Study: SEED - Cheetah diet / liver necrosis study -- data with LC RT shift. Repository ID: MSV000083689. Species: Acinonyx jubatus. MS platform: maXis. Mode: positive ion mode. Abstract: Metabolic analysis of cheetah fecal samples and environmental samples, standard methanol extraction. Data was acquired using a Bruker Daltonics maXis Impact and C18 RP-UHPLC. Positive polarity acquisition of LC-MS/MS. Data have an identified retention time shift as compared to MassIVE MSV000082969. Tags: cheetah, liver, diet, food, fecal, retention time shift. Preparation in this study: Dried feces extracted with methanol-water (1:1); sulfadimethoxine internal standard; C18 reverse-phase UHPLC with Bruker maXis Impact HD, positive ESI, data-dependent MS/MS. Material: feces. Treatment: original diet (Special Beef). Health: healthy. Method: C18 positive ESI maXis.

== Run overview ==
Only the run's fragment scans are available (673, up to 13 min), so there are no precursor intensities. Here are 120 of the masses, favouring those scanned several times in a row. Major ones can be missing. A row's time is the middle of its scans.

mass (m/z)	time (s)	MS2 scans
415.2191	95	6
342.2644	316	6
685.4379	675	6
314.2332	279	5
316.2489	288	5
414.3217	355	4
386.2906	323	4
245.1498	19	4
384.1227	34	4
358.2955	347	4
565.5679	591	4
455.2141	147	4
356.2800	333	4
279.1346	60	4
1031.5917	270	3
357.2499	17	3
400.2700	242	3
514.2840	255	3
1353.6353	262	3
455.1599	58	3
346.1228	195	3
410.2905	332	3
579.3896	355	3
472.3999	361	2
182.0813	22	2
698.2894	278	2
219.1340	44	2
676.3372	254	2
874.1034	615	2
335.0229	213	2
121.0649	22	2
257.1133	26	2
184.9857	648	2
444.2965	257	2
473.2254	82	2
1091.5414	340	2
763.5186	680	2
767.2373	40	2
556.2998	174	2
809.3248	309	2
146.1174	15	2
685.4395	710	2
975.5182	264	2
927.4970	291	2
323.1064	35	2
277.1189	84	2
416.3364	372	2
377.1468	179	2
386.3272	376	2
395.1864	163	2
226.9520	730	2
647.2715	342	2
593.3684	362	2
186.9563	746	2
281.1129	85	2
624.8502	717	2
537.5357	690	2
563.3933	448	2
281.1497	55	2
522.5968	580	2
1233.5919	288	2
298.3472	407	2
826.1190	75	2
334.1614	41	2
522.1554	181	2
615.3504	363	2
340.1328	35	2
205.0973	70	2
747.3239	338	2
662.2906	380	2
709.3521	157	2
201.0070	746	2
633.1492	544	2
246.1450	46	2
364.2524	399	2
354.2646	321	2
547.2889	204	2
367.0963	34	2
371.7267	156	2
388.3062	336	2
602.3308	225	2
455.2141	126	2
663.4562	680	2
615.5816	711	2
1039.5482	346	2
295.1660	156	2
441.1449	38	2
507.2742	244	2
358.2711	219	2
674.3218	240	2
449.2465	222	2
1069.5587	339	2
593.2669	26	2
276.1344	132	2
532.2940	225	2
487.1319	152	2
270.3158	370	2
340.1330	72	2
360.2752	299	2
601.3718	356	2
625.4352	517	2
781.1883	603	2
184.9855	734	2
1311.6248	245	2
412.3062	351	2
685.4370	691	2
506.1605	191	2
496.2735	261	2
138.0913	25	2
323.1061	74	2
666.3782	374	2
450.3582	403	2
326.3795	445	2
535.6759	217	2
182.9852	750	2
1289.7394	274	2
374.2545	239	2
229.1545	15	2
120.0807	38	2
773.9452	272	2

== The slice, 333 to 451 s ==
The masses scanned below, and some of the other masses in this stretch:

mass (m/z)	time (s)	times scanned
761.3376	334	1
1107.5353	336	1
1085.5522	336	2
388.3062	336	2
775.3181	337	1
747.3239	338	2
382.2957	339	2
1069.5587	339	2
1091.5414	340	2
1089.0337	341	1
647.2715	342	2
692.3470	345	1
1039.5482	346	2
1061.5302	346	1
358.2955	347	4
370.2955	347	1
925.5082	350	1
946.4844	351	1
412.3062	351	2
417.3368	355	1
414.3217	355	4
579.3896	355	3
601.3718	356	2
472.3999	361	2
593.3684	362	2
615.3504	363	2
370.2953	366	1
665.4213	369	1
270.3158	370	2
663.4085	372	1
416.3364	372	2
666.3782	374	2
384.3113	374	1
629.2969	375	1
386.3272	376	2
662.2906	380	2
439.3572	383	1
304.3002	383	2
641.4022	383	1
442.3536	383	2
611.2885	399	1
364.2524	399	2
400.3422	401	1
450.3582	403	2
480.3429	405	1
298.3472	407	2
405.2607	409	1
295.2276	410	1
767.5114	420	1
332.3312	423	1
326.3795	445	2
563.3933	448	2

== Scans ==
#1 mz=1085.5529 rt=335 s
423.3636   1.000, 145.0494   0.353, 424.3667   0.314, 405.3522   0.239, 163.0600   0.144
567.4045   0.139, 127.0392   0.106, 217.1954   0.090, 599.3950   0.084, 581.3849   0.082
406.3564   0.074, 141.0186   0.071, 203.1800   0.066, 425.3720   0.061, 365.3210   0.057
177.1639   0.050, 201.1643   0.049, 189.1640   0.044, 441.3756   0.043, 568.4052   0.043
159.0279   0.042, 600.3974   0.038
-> Likely CC1=C(O)C(=O)CC(OC2CC(C)(C)CC3C4=CCC5C6(C)CCC(OC7OC(C(=O)O)C(O)C(O)C7OC7OC(CO)C(O)C(O)C7OC7OC(CO)C(O)C(O)C7O)C(C)(CO)C6CCC5(C)C4(C)CCC23C)O1 or a close isomer (C54H84O22, [M+H]+). Estimated probability 0.70. Class: Prenol lipids.
Peak formulas, by exact mass: 599.3950 C36H55O7+ | 423.3636 C30H47O+ | 405.3522 C30H45+ | 365.3210 C27H41+ | 217.1954 C16H25+ | 203.1800 C15H23+ | 201.1643 C15H21+ | 189.1640 C14H21+ | 177.1639 C13H21+ | 163.0600 C6H11O5+ | 145.0494 C6H9O4+ | 141.0186 C6H5O4+ | 127.0392 C6H7O3+

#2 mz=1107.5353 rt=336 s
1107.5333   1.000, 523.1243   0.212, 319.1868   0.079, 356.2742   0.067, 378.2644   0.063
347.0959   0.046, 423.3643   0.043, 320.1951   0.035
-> Appears at about the same time as scan 1, and together they fit one molecule, C54H84O22, as [M+H]+ there and [M+Na]+ here. That would make the ion C54H84NaO22+.

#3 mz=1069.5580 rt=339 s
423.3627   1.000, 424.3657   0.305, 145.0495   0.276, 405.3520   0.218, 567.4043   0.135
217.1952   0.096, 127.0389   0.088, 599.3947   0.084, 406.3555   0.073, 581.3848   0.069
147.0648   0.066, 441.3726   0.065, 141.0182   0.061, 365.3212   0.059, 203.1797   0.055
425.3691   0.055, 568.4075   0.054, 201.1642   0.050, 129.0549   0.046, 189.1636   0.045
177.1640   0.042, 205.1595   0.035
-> Likely Soyasaponin bg, CC1=C(O)C(=O)CC(OC2CC(C)(C)CC3C4=CCC5C6(C)CCC(OC7OC(C(=O)O)C(O)C(O)C7OC7OC(CO)C(O)C(O)C7OC7OC(C)C(O)C(O)C7O)C(C)(CO)C6CCC5(C)C4(C)CCC23C)O1 or a close isomer (C54H84O21, [M+H]+). Estimated probability 0.72.
Peak formulas, by exact mass: 599.3947 C36H55O7+ | 441.3726 C30H49O2+ | 423.3627 C30H47O+ | 405.3520 C30H45+ | 365.3212 C27H41+ | 217.1952 C16H25+ | 203.1797 C15H23+ | 201.1642 C15H21+ | 189.1636 C14H21+ | 177.1640 C13H21+ | 147.0648 C6H11O4+ | 145.0495 C6H9O4+ | 141.0182 C6H5O4+ | 129.0549 C6H9O3+ | 127.0389 C6H7O3+

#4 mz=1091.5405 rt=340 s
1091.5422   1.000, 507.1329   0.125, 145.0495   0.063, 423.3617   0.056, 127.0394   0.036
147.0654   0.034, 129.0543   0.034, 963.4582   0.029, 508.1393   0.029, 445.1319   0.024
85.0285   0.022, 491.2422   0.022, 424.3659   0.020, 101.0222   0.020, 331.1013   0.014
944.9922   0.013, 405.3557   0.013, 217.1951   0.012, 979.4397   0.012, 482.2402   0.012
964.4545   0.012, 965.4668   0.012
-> Elutes with scan 3, and the two masses fit one molecule, C54H84O21, as [M+H]+ there and [M+Na]+ here. Likely Soyasaponin bg, CC1=C(O)C(=O)CC(OC2CC(C)(C)CC3C4=CCC5C6(C)CCC(OC7OC(C(=O)O)C(O)C(O)C7OC7OC(CO)C(O)C(O)C7OC7OC(C)C(O)C(O)C7O)C(C)(CO)C6CCC5(C)C4(C)CCC23C)O1 or a close isomer (C54H84O21, [M+Na]+). Estimated probability 0.81.
Peak formulas, by exact mass: 1091.5422 C54H84NaO21+ precursor | 445.1319 C17H26NaO12+ | 217.1951 C16H25+ | 147.0654 C6H11O4+ | 145.0495 C6H9O4+ | 129.0543 C6H9O3+ | 127.0394 C6H7O3+ | 85.0285 C4H5O2+

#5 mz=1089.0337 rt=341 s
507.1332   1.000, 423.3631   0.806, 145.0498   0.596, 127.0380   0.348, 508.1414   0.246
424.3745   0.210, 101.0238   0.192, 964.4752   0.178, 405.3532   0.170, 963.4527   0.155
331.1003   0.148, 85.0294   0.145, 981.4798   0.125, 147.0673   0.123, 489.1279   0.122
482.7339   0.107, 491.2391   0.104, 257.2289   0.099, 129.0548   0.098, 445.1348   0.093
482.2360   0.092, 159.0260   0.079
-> By mass alone: 129.0548 C6H9O3+, 101.0238 C4H5O3+.

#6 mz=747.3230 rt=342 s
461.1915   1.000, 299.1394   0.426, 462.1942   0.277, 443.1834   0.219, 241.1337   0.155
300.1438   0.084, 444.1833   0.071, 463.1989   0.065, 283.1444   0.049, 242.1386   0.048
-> [M+H]+ of C39H46N4O11; a weak lead is C=CC1=C(C)C(=Cc2[nH]c(Cc3[nH]c(C=C4NC(=O)C(C)=C4C=C)c(C)c3CCC(=O)OCC3OC(O)C(O)C(O)C3O)c(CCC(=O)O)c2C)NC1=O or something close to it. Estimated probability 0.52.
Peak formulas, by exact mass: 461.1915 C23H29N2O8+ | 443.1834 C23H27N2O7+ | 299.1394 C17H19N2O3+ | 283.1444 C17H19N2O2+ | 241.1337 C15H17N2O+
Candidates for C39H46N4O11 [M+H]+, with the chance of each: C=CC1=C(C)C(=Cc2[nH]c(Cc3[nH]c(C=C4NC(=O)C(C)=C4C=C)c(C)c3CCC(=O)OCC3OC(O)C(O)C(O)C3O)c(CCC(=O)O)c2C)NC1=O: 0.08 | C=CC1=C(C)C(=Cc2[nH]c(Cc3[nH]c(C=C4NC(=O)C(C)=C4C=C)c(C)c3CCC(=O)O)c(CCC(=O)OC3OC(CO)C(O)C(O)C3O)c2C)NC1=O: 0.08 | C=CC1=C(C)C(=Cc2[nH]c(Cc3[nH]c(C=C4NC(=O)C(C)=C4C=C)c(C)c3CCC(=O)O)c(CCC(=O)OC3C(O)OC(CO)C(O)C3O)c2C)NC1=O (in silico): 0.03 | something else: 0.81

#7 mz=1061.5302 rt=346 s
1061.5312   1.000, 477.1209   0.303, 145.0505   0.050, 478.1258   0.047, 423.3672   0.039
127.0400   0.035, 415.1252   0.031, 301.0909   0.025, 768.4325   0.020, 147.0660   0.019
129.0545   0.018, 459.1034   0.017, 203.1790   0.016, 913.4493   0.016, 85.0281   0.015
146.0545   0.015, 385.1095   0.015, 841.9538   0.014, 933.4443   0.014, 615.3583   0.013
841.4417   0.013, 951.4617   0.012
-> [M+Na]+ of C53H82O20; a weak lead is 3-Rha(1-2)Ara(1-2)GluA-22-DDMP Soyasaponenol B (NMR), CC1=C(O)C(=O)CC(OC2CC(C)(C)CC3C4=CCC5C6(C)CCC(OC7OC(C(=O)O)C(O)C(O)C7OC7OCC(O)C(O)C7OC7OC(C)C(O)C(O)C7O)C(C)(CO)C6CCC5(C)C4(C)CCC23C)O1 or something close to it. Estimated probability 0.56. Class: Organooxygen compounds.
Peak formulas, by exact mass: 1061.5312 C53H82NaO20+ precursor | 933.4443 C46H70NaO18+ | 615.3583 C28H55O14+ | 415.1252 C18H23O11+ | 203.1790 C15H23+ | 147.0660 C6H11O4+ | 145.0505 C6H9O4+ | 129.0545 C6H9O3+ | 127.0400 C6H7O3+ | 85.0281 C4H5O2+
Candidates for C53H82O20 [M+Na]+, with the chance of each: 3-Rha(1-2)Ara(1-2)GluA-22-DDMP Soyasaponenol B (NMR), CC1=C(O)C(=O)CC(OC2CC(C)(C)CC3C4=CCC5C6(C)CCC(OC7OC(C(=O)O)C(O)C(O)C7OC7OCC(O)C(O)C7OC7OC(C)C(O)C(O)C7O)C(C)(CO)C6CCC5(C)C4(C)CCC23C)O1: 0.40 | something else: 0.60

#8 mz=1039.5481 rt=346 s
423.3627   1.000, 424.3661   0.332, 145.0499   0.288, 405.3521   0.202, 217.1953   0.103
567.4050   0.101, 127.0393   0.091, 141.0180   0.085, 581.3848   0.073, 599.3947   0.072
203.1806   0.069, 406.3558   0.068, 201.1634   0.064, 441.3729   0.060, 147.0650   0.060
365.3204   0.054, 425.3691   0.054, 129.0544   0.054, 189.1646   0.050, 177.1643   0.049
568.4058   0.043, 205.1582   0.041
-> Appears at about the same time as scan 7, and together they fit one molecule, C53H82O20, as [M+Na]+ there and [M+H]+ here. Likely 3-Rha(1-2)Ara(1-2)GluA-22-DDMP Soyasaponenol B (NMR), CC1=C(O)C(=O)CC(OC2CC(C)(C)CC3C4=CCC5C6(C)CCC(OC7OC(C(=O)O)C(O)C(O)C7OC7OCC(O)C(O)C7OC7OC(C)C(O)C(O)C7O)C(C)(CO)C6CCC5(C)C4(C)CCC23C)O1 or a close isomer (C53H82O20, [M+H]+). Estimated probability 0.80. Class: Organooxygen compounds.
Peak formulas, by exact mass: 599.3947 C36H55O7+ | 581.3848 C36H53O6+ | 441.3729 C30H49O2+ | 423.3627 C30H47O+ | 405.3521 C30H45+ | 365.3204 C27H41+ | 217.1953 C16H25+ | 205.1582 C14H21O+ | 203.1806 C15H23+ | 201.1634 C15H21+ | 189.1646 C14H21+ | 177.1643 C13H21+ | 147.0650 C6H11O4+ | 145.0499 C6H9O4+ | 141.0180 C6H5O4+ | 129.0544 C6H9O3+ | 127.0393 C6H7O3+

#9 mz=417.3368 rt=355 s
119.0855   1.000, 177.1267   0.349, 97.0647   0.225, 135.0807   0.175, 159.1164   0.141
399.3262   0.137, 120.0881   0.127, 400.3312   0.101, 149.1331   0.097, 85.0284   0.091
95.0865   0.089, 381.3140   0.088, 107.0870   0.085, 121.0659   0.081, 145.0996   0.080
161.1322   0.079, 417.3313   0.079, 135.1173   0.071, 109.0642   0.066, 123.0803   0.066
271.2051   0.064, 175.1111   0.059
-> Ion C27H45O3+, likely [M+H]+ of C27H44O3; structure open. Estimated probability 0.73. Class: Steroids and steroid derivatives.
Peak formulas, by exact mass: 399.3262 C27H43O2+ loss of H2O | 381.3140 C27H41O+ loss of 2 H2O | 271.2051 C19H27O+ | 177.1267 C12H17O+ | 175.1111 C12H15O+ | 161.1322 C12H17+ | 159.1164 C12H15+ | 149.1331 C11H17+ | 135.1173 C10H15+ | 135.0807 C9H11O+ | 123.0803 C8H11O+ | 121.0659 C8H9O+ | 119.0855 C9H11+ | 109.0642 C7H9O+ | 97.0647 C6H9O+ | 95.0865 C7H11+ | 85.0284 C4H5O2+
Candidates for C27H44O3 [M+H]+, with the chance of each: 7alpha,26-dihydroxycholest-4-en-3-one, CC(CO)CCCC(C)C1CCC2C3C(O)CC4=CC(=O)CCC4(C)C3CCC12C: 0.10 | Calcitriol, C=C1C(=CC=C2CCCC3(C)C2CCC3C(C)CCCC(C)(C)O)CC(O)CC1O: 0.06 | Secalciferol, C=C1CCC(O)CC1=CC=C1CCCC2(C)C1CCC2C(C)CCC(O)C(C)(C)O: 0.05 | C=C1CCC(O)CC1=CC=C1CCCC2(C)C1CCC2C(C)CCCC(C)(O)CO: 0.05 | C=C1CCC(O)(O)CC1=CC=C1CCCC2(C)C1CCC2C(C)CCCC(C)CO: 0.04 | something else: 0.70

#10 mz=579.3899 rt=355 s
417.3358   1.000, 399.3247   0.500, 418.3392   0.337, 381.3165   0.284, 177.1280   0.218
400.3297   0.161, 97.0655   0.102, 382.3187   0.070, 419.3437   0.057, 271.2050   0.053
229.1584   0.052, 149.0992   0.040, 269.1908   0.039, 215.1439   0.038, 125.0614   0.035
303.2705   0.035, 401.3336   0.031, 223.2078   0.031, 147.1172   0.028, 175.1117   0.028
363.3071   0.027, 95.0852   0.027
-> Ion C33H55O8+, likely [M+H]+ of C33H54O8; structure open. Estimated probability 0.97. Class: Steroids and steroid derivatives.
Peak formulas, by exact mass: 417.3358 C27H45O3+ | 399.3247 C27H43O2+ | 381.3165 C27H41O+ | 271.2050 C19H27O+ | 229.1584 C16H21O+ | 177.1280 C12H17O+ | 97.0655 C6H9O+

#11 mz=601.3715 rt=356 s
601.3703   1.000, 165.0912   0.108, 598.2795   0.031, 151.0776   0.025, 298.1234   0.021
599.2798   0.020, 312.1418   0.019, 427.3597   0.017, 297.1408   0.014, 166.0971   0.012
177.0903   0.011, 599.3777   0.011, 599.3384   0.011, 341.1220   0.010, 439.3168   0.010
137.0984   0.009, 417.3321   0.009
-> Comes out with scan 10, and together they fit one molecule, C33H54O8, as [M+H]+ there and [M+Na]+ here. So this ion is probably C33H54NaO8+.

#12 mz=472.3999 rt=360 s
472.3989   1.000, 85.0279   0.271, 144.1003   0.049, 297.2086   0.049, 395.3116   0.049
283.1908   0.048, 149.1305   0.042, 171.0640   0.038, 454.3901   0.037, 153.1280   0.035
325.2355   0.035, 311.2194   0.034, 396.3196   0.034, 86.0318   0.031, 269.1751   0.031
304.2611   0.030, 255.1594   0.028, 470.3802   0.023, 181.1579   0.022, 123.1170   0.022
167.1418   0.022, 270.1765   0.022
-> Best ion formula, uncertain: C27H54NO5+. This scan alone may not settle the call.

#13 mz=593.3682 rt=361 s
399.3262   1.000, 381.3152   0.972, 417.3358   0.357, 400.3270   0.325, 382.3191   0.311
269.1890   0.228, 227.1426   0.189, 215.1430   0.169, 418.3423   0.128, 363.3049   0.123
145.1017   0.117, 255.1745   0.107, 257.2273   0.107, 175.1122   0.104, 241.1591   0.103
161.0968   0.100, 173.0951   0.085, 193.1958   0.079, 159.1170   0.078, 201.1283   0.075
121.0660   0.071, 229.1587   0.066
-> Ion C33H53O9+, likely [M+H]+ of C33H52O9; structure open. Estimated probability 0.75.
Peak formulas, by exact mass: 417.3358 C27H45O3+ | 399.3262 C27H43O2+ | 381.3152 C27H41O+ | 363.3049 C27H39+ | 257.2273 C19H29+ | 255.1745 C18H23O+ | 241.1591 C17H21O+ | 229.1587 C16H21O+ | 227.1426 C16H19O+ | 215.1430 C15H19O+ | 201.1283 C14H17O+ | 193.1958 C14H25+ | 175.1122 C12H15O+ | 161.0968 C11H13O+ | 159.1170 C12H15+ | 145.1017 C11H13+

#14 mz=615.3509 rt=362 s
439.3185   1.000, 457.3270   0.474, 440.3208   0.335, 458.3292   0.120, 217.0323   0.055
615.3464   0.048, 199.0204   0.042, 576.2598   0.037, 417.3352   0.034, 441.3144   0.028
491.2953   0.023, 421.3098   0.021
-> Comes out with scan 13, and the two masses fit one molecule, C33H52O9, as [M+H]+ there and [M+Na]+ here. So this ion is probably C33H52NaO9+.
Peak formulas, by exact mass: 615.3464 C33H52NaO9+ precursor | 439.3185 C27H44NaO3+ | 217.0323 C6H10NaO7+

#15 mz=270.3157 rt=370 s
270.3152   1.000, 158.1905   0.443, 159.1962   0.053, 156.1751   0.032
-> Likely Dimethyldioctylammonium, CCCCCCCC[N+](C)(C)CCCCCCCC (C18H40N, [M]+). Estimated probability 0.83. Class: Organonitrogen compounds.
Peak formulas, by exact mass: 270.3152 C18H40N+ precursor | 158.1905 C10H24N+ | 156.1751 C10H22N+
Candidates for C18H40N [M]+, with the chance of each: Dimethyldioctylammonium, CCCCCCCC[N+](C)(C)CCCCCCCC: 0.83 | something else: 0.17

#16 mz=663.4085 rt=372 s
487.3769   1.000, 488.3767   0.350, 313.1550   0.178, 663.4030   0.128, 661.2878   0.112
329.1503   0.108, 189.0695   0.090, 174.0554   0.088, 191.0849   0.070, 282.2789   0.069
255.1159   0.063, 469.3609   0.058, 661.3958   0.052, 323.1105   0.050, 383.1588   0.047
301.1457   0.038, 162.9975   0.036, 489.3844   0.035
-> Ion C35H60NaO10+, likely [M+Na]+ of C35H60O10; structure open. Estimated probability 0.80. Class: Steroids and steroid derivatives.
Peak formulas, by exact mass: 487.3769 C29H52NaO4+ | 323.1105 C14H20NaO7+ | 191.0849 C15H11+ | 189.0695 C15H9+

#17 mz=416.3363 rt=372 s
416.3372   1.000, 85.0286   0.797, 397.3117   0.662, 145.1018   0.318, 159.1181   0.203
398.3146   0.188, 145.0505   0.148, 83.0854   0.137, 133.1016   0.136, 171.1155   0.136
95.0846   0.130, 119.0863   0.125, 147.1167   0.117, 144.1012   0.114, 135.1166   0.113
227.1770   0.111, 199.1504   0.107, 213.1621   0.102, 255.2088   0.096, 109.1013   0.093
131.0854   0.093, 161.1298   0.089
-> Lipid: CAR 16:0;O (C23H45NO5, [M+H]+).
Peak formulas, by exact mass: 416.3372 C23H46NO5+ precursor | 147.1167 C11H15+ | 145.1018 C11H13+ | 145.0505 C6H9O4+ | 144.1012 C7H14NO2+ | 135.1166 C10H15+ | 133.1016 C10H13+ | 131.0854 C10H11+ | 119.0863 C9H11+ | 109.1013 C8H13+ | 85.0286 C4H5O2+ | 83.0854 C6H11+

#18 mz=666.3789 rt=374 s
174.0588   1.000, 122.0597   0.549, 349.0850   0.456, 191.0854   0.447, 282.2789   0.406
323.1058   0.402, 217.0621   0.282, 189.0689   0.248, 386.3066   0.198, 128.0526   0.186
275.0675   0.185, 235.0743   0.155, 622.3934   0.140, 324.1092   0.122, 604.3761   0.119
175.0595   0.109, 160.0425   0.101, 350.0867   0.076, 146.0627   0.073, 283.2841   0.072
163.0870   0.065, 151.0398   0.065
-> Best ion formula, uncertain: C34H56N3O8S+. Estimated probability 0.65.
Peak formulas, by exact mass: 386.3066 C25H40NO2+ | 282.2789 C18H36NO+ | 217.0621 C11H9N2O3+ | 189.0689 C7H13N2O2S+ | 174.0588 C7H12NO2S+ | 163.0870 C9H11N2O+ | 160.0425 C6H10NO2S+ | 151.0398 C8H7O3+ | 146.0627 C6H12NOS+ | 128.0526 C6H10NS+ | 122.0597 C7H8NO+

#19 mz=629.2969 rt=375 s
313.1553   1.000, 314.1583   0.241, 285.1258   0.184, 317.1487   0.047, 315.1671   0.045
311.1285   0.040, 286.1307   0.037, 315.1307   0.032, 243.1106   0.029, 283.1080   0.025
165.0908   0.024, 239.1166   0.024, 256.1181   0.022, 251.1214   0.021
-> Best ion formula, uncertain: C35H41N4O7+. Estimated probability 0.69. Class: Tetrapyrroles and derivatives.
Peak formulas, by exact mass: 317.1487 C17H21N2O4+ | 315.1671 C13H23N4O5+ | 313.1553 C18H21N2O3+ | 285.1258 C19H15N3+•

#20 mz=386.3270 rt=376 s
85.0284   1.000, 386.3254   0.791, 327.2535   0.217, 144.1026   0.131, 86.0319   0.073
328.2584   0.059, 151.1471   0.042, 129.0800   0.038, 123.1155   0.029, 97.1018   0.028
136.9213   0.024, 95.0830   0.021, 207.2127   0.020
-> Level 3: CAR 15:0 | C22H43NO4 | [M+H]+.
Peak formulas, by exact mass: 327.2535 C19H35O4+ loss of C3H9N | 144.1026 C7H14NO2+ | 85.0284 C4H5O2+

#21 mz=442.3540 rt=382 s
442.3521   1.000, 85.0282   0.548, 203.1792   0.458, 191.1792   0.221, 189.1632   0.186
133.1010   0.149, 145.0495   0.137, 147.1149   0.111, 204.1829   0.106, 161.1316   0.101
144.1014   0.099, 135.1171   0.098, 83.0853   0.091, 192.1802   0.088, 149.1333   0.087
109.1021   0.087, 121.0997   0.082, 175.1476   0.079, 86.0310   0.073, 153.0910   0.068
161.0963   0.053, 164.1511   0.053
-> acylcarnitine; CAR 18:1;O; C25H47NO5; [M+H]+.
Peak formulas, by exact mass: 442.3521 C25H48NO5+ precursor | 203.1792 C15H23+ | 191.1792 C14H23+ | 189.1632 C14H21+ | 175.1476 C13H19+ | 161.0963 C11H13O+ | 153.0910 C9H13O2+ | 149.1333 C11H17+ | 145.0495 C6H9O4+ | 144.1014 C7H14NO2+ | 135.1171 C10H15+ | 133.1010 C10H13+ | 109.1021 C8H13+ | 85.0282 C4H5O2+ | 83.0853 C6H11+

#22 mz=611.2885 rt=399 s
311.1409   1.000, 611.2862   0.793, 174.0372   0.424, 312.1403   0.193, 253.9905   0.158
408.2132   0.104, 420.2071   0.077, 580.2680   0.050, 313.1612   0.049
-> Ion C35H39N4O6+, likely [M+H]+ of C35H38N4O6; structure open. Estimated probability 0.88. Class: Tetrapyrroles and derivatives. This scan alone may not settle the call.
Peak formulas, by exact mass: 611.2862 C35H39N4O6+ precursor | 420.2071 C28H26N3O+ | 408.2132 C20H30N3O6+ | 312.1403 C22H18NO+ | 311.1409 C18H19N2O3+

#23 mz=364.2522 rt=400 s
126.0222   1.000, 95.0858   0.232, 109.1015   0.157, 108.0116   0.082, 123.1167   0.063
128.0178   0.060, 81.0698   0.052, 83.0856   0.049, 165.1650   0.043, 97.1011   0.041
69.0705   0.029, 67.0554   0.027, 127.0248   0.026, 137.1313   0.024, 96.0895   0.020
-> Level 2: Tau-C16:0 | C18H37NO4S | [M+H]+ | CCCCCCCCCCCCCCCC(=O)NCCS(=O)(=O)O The spectrum does not place double bonds or branches. (Fatty Acyls).
Peak formulas, by exact mass: 126.0222 C2H8NO3S+ | 123.1167 C9H15+ | 109.1015 C8H13+ | 108.0116 C2H6NO2S+ | 97.1011 C7H13+ | 95.0858 C7H11+ | 83.0856 C6H11+ | 81.0698 C6H9+

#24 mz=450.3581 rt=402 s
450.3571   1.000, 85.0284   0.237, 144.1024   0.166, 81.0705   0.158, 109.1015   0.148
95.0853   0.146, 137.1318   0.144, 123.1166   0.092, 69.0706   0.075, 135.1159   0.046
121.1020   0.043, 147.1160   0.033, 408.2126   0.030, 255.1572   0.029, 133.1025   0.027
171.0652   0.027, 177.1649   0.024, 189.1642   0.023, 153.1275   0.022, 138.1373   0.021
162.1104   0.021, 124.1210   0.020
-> The ion is C27H48NO4+. Estimated probability 1.00. Class: Prenol lipids.
Peak formulas, by exact mass: 450.3571 C27H48NO4+ precursor | 189.1642 C14H21+ | 177.1649 C13H21+ | 171.0652 C8H11O4+ | 153.1275 C10H17O+ | 144.1024 C7H14NO2+ | 137.1318 C10H17+ | 123.1166 C9H15+ | 121.1020 C9H13+ | 109.1015 C8H13+ | 95.0853 C7H11+ | 85.0284 C4H5O2+ | 81.0705 C6H9+ | 69.0706 C5H9+

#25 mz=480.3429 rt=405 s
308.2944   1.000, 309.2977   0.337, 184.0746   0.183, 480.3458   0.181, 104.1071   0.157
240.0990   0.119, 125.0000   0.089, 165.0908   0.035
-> Ion C24H51NO6P+, likely [M+H]+ of C24H50NO6P; structure open. Estimated probability 0.90. Class: Glycerophospholipids.
Peak formulas, by exact mass: 480.3458 C24H51NO6P+ precursor | 308.2944 C20H38NO+ | 240.0990 C8H19NO5P+ | 125.0000 C2H6O4P+ | 104.1071 C5H14NO+

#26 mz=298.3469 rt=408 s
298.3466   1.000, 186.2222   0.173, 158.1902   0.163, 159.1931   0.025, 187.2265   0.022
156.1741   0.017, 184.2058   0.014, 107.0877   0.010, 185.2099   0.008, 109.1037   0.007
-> The ion is C20H44N+. Estimated probability 1.00. Class: Organonitrogen compounds.
Peak formulas, by exact mass: 298.3466 C20H44N+ precursor | 186.2222 C12H28N+ | 184.2058 C12H26N+ | 158.1902 C10H24N+ | 156.1741 C10H22N+

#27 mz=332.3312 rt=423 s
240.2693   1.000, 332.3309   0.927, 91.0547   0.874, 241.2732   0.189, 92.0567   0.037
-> Benzyl-dimethyl-tetradecylammonium, CCCCCCCCCCCCCC[N+](C)(C)Cc1ccccc1 or a close isomer (C23H42N, [M]+). Estimated probability 0.97. Class: Benzene and substituted derivatives.
Peak formulas, by exact mass: 332.3309 C23H42N+ precursor | 240.2693 C16H34N+ loss of C7H8 | 91.0547 C7H7+

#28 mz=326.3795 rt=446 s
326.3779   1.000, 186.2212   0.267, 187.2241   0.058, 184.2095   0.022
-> Didecyl-dimethylammonium, CCCCCCCCCC[N+](C)(C)CCCCCCCCCC or a close isomer (C22H48N, [M]+). Estimated probability 0.96. Class: Organonitrogen compounds.
Peak formulas, by exact mass: 326.3779 C22H48N+ precursor | 186.2212 C12H28N+

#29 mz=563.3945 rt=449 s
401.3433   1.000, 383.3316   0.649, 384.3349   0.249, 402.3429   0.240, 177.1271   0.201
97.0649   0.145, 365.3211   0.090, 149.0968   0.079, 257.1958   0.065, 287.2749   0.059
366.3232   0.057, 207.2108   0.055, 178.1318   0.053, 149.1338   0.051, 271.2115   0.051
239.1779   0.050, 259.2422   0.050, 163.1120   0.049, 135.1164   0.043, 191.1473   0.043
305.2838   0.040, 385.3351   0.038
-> Ion C33H55O7+, likely [M+H]+ of C33H54O7; structure open. Estimated probability 0.96. Class: Steroids and steroid derivatives.
Peak formulas, by exact mass: 401.3433 C27H45O2+ | 383.3316 C27H43O+ | 365.3211 C27H41+ | 287.2749 C21H35+ | 259.2422 C19H31+ | 207.2108 C15H27+ | 177.1271 C12H17O+ | 163.1120 C11H15O+ | 149.0968 C10H13O+ | 135.1164 C10H15+ | 97.0649 C6H9O+

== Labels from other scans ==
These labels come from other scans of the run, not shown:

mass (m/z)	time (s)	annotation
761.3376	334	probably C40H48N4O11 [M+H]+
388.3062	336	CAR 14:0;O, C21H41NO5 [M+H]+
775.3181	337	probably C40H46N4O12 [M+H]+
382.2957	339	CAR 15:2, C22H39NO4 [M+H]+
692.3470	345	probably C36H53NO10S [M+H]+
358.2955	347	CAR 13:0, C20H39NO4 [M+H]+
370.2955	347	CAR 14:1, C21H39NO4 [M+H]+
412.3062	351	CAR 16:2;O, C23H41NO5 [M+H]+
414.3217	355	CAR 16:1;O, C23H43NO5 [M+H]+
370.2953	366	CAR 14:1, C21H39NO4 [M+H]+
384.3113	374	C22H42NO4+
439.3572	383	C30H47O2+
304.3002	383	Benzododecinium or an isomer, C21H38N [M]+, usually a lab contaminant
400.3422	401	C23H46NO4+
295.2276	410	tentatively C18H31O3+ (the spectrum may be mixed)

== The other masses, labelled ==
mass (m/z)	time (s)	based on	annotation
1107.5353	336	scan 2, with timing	probably [M+Na]+ of the molecule that gives 1085.5522 (C54H84O22)
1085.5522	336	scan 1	likely CC1=C(O)C(=O)CC(OC2CC(C)(C)CC3C4=CCC5C6(C)CCC(OC7OC(C(=O)O)C(O)C(O)C7OC7OC(CO)C(O)C(O)C7OC7OC(CO)C(O)C(O)C7O)C(C)(CO)C6CCC5(C)C4(C)CCC23C)O1 or an isomer, C54H84O22 [M+H]+
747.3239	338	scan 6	tentatively C=CC1=C(C)C(=Cc2[nH]c(Cc3[nH]c(C=C4NC(=O)C(C)=C4C=C)c(C)c3CCC(=O)OCC3OC(O)C(O)C(O)C3O)c(CCC(=O)O)c2C)NC1=O or an isomer, C39H46N4O11 [M+H]+
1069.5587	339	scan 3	likely Soyasaponin bg or an isomer, C54H84O21 [M+H]+
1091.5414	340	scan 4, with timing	probably [M+Na]+ of the molecule that gives 1069.5587 (likely Soyasaponin bg or an isomer)
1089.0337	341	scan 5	unlabelled
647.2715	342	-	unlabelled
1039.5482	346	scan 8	likely 3-Rha(1-2)Ara(1-2)GluA-22-DDMP Soyasaponenol B (NMR) or an isomer, C53H82O20 [M+H]+
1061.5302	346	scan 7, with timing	probably [M+Na]+ of the molecule that gives 1039.5482 (C53H82O20)
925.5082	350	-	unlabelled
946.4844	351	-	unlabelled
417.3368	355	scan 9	probably C27H44O3 [M+H]+
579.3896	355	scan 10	probably C33H54O8 [M+H]+
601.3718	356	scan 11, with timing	probably [M+Na]+ of the molecule that gives 579.3896 (C33H54O8)
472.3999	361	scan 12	tentatively C27H54NO5+
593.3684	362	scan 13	probably C33H52O9 [M+H]+
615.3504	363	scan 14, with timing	probably [M+Na]+ of the molecule that gives 593.3684 (C33H52O9)
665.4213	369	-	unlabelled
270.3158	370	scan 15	likely Dimethyldioctylammonium, C18H40N [M]+, usually a lab contaminant
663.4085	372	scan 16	probably C35H60O10 [M+Na]+
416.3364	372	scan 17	CAR 16:0;O, C23H45NO5 [M+H]+
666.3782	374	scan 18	tentatively C34H56N3O8S+
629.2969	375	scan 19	tentatively C35H41N4O7+
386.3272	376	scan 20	CAR 15:0, C22H43NO4 [M+H]+
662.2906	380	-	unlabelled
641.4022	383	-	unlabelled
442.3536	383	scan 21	CAR 18:1;O, C25H47NO5 [M+H]+
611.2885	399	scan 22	probably C35H38N4O6 [M+H]+
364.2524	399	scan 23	putatively Tau-C16:0 or an isomer, C18H37NO4S [M+H]+
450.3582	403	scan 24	C27H48NO4+
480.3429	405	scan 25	probably C24H50NO6P [M+H]+
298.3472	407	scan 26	C20H44N+
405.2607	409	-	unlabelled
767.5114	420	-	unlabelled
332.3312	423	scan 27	Benzyl-dimethyl-tetradecylammonium or an isomer, C23H42N [M]+, usually a lab contaminant
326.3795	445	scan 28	Didecyl-dimethylammonium or an isomer, C22H48N [M]+, usually a lab contaminant
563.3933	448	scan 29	probably C33H54O7 [M+H]+

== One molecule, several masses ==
- At 336 s, 2 masses probably come from one molecule, likely CC1=C(O)C(=O)CC(OC2CC(C)(C)CC3C4=CCC5C6(C)CCC(OC7OC(C(=O)O)C(O)C(O)C7OC7OC(CO)C(O)C(O)C7OC7OC(CO)C(O)C(O)C7O)C(C)(CO)C6CCC5(C)C4(C)CCC23C)O1 or an isomer (C54H84O22): 1085.5522 [M+H]+ and 1107.5353 [M+Na]+.
- At 339 s, 2 masses probably come from one molecule, likely Soyasaponin bg or an isomer (C54H84O21): 1069.5587 [M+H]+ and 1091.5414 [M+Na]+.
- At 346 s, 2 masses probably come from one molecule, likely 3-Rha(1-2)Ara(1-2)GluA-22-DDMP Soyasaponenol B (NMR) or an isomer (C53H82O20): 1039.5482 [M+H]+ and 1061.5302 [M+Na]+.
- At 355 s, 2 masses probably come from one molecule, C33H54O8: 579.3896 [M+H]+ and 601.3718 [M+Na]+.
- At 362 s, 2 masses probably come from one molecule, C33H52O9: 593.3684 [M+H]+ and 615.3504 [M+Na]+.